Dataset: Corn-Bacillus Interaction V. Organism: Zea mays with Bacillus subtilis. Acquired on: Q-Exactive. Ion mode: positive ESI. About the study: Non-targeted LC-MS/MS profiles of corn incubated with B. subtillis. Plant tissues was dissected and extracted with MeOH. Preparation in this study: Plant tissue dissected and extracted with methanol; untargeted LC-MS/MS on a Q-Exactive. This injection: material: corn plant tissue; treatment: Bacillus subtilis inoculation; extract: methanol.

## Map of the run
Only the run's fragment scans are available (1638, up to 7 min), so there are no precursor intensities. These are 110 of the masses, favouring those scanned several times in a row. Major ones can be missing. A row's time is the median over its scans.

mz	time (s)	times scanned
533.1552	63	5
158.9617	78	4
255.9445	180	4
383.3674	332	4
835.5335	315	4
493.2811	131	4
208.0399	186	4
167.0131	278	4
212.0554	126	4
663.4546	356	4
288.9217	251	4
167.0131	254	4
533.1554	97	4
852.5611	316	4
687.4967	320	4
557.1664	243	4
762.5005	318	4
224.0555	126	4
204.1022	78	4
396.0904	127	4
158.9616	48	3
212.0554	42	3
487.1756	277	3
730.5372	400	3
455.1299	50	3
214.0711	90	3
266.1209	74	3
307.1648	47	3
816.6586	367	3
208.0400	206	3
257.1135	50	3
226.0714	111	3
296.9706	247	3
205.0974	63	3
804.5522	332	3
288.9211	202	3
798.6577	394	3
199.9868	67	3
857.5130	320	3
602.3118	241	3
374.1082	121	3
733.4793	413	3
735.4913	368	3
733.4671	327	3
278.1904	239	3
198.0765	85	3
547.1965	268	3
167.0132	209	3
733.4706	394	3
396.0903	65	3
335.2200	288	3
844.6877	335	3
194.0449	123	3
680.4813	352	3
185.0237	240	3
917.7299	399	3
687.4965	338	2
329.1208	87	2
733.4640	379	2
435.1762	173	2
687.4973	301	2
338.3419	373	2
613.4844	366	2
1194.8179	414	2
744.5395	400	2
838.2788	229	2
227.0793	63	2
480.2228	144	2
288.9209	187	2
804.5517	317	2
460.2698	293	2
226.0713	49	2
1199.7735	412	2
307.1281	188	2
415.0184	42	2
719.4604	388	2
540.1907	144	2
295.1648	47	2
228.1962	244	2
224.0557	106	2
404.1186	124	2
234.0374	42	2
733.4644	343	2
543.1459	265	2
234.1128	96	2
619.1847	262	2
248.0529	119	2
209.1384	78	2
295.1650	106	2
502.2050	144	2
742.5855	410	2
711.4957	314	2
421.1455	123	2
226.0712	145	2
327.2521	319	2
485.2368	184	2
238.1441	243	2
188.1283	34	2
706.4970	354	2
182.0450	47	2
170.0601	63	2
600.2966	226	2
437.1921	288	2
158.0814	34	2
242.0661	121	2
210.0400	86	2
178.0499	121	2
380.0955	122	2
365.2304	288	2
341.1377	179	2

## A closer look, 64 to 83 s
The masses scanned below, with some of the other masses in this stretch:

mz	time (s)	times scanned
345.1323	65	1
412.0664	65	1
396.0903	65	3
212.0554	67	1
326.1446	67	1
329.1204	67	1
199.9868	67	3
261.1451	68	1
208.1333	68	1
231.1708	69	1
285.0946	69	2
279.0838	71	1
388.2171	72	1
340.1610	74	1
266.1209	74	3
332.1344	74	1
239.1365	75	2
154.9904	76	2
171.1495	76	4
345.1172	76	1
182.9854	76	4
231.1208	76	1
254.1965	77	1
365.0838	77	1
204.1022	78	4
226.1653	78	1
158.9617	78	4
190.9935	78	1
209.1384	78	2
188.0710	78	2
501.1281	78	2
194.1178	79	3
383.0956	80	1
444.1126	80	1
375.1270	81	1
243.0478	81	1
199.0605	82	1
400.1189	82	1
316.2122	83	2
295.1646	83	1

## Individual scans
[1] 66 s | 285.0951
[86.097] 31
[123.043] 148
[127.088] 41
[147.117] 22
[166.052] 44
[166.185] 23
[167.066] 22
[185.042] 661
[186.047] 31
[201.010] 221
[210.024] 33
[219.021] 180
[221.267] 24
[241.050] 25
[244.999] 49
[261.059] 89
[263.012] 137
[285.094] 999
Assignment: Ion formula probably C11H18NaO7+. A better scan would help confirm this.
Peak formulas, by exact mass: 285.094 precursor; 185.042 C6H10NaO5+; 123.043 C7H7O2+

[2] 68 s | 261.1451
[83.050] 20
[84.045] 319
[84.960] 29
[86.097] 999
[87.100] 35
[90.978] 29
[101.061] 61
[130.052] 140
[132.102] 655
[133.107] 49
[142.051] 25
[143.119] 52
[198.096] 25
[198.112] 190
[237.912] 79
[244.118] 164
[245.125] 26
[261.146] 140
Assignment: [M+H]+ of gamma-Glutamylleucine (C11H20N2O5); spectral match. CC(C)CC(NC(=O)CCC(N)C(=O)O)C(=O)O Isomers are not excluded.
Peak formulas, by exact mass: 261.146 precursor; 244.118 C11H18NO5+ loss of NH3; 198.112 C10H16NO3+ loss of CH5NO2; 132.102 C6H14NO2+; 86.097 C5H12N+; 84.045 C4H6NO+

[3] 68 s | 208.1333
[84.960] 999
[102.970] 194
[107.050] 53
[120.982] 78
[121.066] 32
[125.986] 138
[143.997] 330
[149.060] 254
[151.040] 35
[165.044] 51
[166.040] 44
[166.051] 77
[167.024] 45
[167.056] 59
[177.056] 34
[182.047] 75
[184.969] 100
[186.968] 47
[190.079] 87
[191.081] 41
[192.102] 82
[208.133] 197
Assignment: Ion formula probably C12H18NO2+. Much of the strong signal is not assigned to this ion.

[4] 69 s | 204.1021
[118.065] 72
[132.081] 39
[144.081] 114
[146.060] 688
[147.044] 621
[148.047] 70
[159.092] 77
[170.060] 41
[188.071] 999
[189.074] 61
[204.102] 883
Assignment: Ion formula C12H14NO2+; adduct and structure open.
Peak formulas, by exact mass: 204.102 precursor; 188.071 C11H10NO2+ loss of CH4; 170.060 C11H8NO+; 147.044 C9H7O2+ loss of C3H7N; 146.060 C9H8NO+ loss of C3H6O; 144.081 C10H10N+ loss of C2H4O2; 118.065 C8H8N+ loss of C4H6O2

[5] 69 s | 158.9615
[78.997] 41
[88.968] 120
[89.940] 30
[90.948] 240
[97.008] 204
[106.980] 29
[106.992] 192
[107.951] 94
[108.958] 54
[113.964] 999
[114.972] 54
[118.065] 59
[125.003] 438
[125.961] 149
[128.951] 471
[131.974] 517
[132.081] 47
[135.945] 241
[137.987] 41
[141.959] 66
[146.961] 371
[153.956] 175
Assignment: Reads as salt cluster ion.

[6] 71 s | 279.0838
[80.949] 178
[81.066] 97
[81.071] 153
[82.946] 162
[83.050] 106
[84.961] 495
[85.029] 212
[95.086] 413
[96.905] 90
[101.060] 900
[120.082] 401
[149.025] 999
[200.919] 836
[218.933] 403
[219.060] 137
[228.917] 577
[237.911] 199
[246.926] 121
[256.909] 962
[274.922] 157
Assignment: By mass alone: 101.060 C5H9O2+, 85.029 C4H5O2+, 83.050 C5H7O+, 81.071 C6H9+.

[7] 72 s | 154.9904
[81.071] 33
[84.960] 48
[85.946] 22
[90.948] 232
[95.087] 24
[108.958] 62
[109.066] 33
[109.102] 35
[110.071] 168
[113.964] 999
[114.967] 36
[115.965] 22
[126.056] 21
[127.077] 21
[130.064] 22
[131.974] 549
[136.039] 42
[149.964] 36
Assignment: Reads as inorganic or metal-containing ion.

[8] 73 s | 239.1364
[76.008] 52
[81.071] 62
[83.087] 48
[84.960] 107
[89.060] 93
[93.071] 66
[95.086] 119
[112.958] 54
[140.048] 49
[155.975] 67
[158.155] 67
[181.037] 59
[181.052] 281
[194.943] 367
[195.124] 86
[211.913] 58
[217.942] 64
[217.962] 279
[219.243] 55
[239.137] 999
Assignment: Ion formula C10H20N2NaO3+; adduct and structure open. Another ion of the same compound would help confirm this.

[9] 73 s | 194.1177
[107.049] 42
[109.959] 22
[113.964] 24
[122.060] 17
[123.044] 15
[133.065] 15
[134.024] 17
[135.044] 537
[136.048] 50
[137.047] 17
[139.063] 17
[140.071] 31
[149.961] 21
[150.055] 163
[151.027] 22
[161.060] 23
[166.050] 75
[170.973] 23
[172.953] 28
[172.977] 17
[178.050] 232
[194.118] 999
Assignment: Ion formula C11H16NO2+; adduct and structure open.
Peak formulas, by exact mass: 194.118 precursor; 150.055 C8H8NO2+ loss of C3H8; 140.071 C7H10NO2+ loss of C4H6; 135.044 C8H7O2+ loss of C3H9N; 107.049 C7H7O+ loss of C4H9NO

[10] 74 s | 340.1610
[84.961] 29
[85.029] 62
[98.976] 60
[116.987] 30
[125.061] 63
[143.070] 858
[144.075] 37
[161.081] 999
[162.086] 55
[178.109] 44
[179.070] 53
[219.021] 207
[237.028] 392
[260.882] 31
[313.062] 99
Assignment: Ion C13H26NO9+, likely [M+NH4]+ of C13H22O9; structure open.
Peak formulas, by exact mass: 179.070 C10H11O3+; 161.081 C7H13O4+; 143.070 C7H11O3+; 125.061 C7H9O2+; 85.029 C4H5O2+

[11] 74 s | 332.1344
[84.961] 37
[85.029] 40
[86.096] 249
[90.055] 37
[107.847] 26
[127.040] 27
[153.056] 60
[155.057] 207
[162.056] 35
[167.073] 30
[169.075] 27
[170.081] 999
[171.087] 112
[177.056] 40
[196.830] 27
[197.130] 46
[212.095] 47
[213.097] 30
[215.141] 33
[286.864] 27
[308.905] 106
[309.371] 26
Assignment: Ion C14H22NO8+, likely [M+H]+ of C14H21NO8; structure open.
Peak formulas, by exact mass: 170.081 C8H12NO3+; 155.057 C7H9NO3+•; 86.096 C5H12N+; 85.029 C4H5O2+

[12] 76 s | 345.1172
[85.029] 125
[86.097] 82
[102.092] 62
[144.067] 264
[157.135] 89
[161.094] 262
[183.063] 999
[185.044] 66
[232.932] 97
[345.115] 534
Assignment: Comes out with scan 10, and together they fit one molecule, C13H22O9, as [M+NH4]+ there and [M+Na]+ here. The ion is then C13H22NaO9+.
Peak formulas, by exact mass: 345.115 precursor; 185.044 C8H9O5+; 183.063 C7H12NaO4+; 161.094 C9H14NaO+; 85.029 C4H5O2+

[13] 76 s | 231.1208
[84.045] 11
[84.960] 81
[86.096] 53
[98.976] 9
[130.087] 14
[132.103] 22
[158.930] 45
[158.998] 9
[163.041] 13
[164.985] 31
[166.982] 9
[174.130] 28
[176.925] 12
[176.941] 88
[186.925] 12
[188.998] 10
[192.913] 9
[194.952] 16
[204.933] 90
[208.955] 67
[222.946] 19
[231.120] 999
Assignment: By mass alone: 86.096 C5H12N+, 84.045 C4H6NO+. Often a marker: 86.096 (leucine or isoleucine immonium); isomers are possible.

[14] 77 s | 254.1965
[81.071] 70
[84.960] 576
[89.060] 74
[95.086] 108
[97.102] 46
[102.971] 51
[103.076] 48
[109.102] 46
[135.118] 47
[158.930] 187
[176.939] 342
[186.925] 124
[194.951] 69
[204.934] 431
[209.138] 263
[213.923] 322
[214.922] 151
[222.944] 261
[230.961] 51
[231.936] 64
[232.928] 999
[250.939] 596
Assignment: Ion formula probably C11H28NO5+. A better scan would help confirm this. Much of the strong signal is not assigned to this ion.

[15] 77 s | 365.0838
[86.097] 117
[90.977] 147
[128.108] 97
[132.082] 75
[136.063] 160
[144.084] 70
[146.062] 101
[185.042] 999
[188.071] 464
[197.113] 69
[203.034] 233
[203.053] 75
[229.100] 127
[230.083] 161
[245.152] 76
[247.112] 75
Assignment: Formula candidates: C16H18ClN4O2S+ 0.46. By mass alone: 132.082 C9H10N+, 86.097 C5H12N+.

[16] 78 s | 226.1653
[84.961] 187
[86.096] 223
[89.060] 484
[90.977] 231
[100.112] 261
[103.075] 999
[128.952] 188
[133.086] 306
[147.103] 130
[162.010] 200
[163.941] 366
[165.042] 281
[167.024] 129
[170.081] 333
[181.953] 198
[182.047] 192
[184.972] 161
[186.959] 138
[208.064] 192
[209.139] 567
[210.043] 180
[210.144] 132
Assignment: Ion formula C9H24NO5+; adduct and structure open. Much of the strong signal is not assigned to this ion.

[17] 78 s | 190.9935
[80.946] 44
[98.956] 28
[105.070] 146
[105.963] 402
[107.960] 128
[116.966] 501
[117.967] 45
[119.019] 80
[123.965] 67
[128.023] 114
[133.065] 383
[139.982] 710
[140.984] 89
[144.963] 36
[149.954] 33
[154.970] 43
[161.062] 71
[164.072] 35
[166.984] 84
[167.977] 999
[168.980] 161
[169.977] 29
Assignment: Reads as inorganic or metal-containing ion.

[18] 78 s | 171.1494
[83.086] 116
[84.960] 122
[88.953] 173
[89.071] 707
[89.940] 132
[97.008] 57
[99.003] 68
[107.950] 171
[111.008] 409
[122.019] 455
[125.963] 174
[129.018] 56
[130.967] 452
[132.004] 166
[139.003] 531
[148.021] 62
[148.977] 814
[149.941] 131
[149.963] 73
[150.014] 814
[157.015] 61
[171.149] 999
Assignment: Ion formula probably C9H19N2O+. A better scan would help confirm this. Much of the strong signal is not assigned to this ion.

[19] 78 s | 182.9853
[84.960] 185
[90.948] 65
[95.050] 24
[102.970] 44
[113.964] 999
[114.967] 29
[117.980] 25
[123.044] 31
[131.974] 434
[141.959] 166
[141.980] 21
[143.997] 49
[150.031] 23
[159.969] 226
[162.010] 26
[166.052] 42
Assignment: Reads as inorganic or metal-containing ion.

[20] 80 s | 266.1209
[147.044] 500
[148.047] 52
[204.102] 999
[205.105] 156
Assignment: Ion C14H20NO2S+, likely [M]+ of C14H20NO2S; structure open.
Peak formulas, by exact mass: 204.102 C12H14NO2+ loss of C2H6S; 147.044 C9H7O2+
Possible structures for C14H20NO2S [M]+ (probability): C[S+](C)CCCNC(=O)C=Cc1ccc(O)cc1 (in silico), p=0.24; not listed, p=0.76

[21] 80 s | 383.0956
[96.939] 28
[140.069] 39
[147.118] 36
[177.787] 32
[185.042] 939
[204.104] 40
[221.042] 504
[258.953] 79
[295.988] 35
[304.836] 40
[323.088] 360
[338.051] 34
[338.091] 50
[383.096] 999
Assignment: Ion C15H20NaO10+, likely [M+Na]+ of C15H20O10; structure open.
Peak formulas, by exact mass: 383.096 precursor; 221.042 C9H10NaO5+; 185.042 C6H10NaO5+
Possible structures for C15H20O10 [M+Na]+ (probability): Benzoic acid + 1O, 2MeO, O-Hex, COc1cc(C(=O)OC2OC(CO)C(O)C(O)C2O)cc(OC)c1O, p=0.07; Glucosyringic acid, COc1cc(C(=O)O)cc(OC)c1OC1OC(CO)C(O)C(O)C1O, p=0.05; not listed, p=0.88

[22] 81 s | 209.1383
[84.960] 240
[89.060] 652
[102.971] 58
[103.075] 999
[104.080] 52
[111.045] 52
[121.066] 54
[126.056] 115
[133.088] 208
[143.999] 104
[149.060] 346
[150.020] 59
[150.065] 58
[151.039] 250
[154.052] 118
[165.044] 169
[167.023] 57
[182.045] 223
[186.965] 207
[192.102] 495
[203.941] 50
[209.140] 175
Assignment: [M+H]+ of C9H20O5; best candidate, uncertain: COCCOCCOCCOCCO. Much of the strong signal is not assigned to this ion.

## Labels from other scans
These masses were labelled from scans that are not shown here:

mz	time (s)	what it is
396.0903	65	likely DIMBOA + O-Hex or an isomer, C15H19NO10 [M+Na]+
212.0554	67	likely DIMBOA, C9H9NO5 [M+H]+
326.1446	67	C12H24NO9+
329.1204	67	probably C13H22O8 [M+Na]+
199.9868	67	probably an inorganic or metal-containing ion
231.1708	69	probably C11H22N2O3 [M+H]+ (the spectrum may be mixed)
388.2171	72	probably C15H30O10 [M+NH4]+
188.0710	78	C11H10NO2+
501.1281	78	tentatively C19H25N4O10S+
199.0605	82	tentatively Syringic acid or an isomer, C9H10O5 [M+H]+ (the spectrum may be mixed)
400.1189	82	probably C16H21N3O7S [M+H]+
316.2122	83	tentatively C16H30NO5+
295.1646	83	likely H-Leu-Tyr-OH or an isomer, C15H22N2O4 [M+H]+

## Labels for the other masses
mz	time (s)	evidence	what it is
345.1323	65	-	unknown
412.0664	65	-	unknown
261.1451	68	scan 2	putatively gamma-Glutamylleucine or an isomer, C11H20N2O5 [M+H]+
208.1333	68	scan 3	tentatively C12H18NO2+ (the spectrum may be mixed)
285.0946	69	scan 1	tentatively C11H18NaO7+
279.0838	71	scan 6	unknown
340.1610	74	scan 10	probably C13H22O9 [M+NH4]+
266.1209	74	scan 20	probably C14H20NO2S [M]+
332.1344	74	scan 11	probably C14H21NO8 [M+H]+
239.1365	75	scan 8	probably C10H20N2NaO3+
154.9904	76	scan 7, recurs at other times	probably an inorganic or metal-containing ion (perhaps background, or a peak's tail)
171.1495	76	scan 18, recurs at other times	tentatively C9H19N2O+ (the spectrum may be mixed) (perhaps background, or a peak's tail)
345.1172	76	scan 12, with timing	probably [M+Na]+ of the molecule that gives 340.1610 (C13H22O9)
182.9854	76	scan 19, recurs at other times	probably an inorganic or metal-containing ion (perhaps background, or a peak's tail)
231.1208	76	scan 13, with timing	probably [M+Na]+ of the molecule that gives 209.1384 (tentatively COCCOCCOCCOCCO), usually a lab contaminant
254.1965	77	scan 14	tentatively C11H28NO5+ (the spectrum may be mixed)
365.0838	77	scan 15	unknown
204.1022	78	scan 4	C12H14NO2+
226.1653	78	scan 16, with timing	probably [M+NH4]+ of the molecule that gives 209.1384 (tentatively COCCOCCOCCOCCO), usually a lab contaminant
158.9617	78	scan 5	probably a salt cluster ion
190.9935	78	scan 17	probably an inorganic or metal-containing ion
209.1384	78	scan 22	tentatively COCCOCCOCCOCCO, C9H20O5 [M+H]+ (the spectrum may be mixed), usually a lab contaminant
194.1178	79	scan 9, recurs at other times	C11H16NO2+ (perhaps background, or a peak's tail)
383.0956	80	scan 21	probably C15H20O10 [M+Na]+
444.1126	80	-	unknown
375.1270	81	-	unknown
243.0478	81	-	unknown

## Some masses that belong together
- At 74 s, 2 masses probably come from one molecule, C13H22O9: 340.1610 [M+NH4]+ and 345.1172 [M+Na]+.
- At 78 s, 3 masses probably come from one molecule, tentatively COCCOCCOCCOCCO (C9H20O5), usually a lab contaminant: 209.1384 [M+H]+, 231.1208 [M+Na]+ and 226.1653 [M+NH4]+.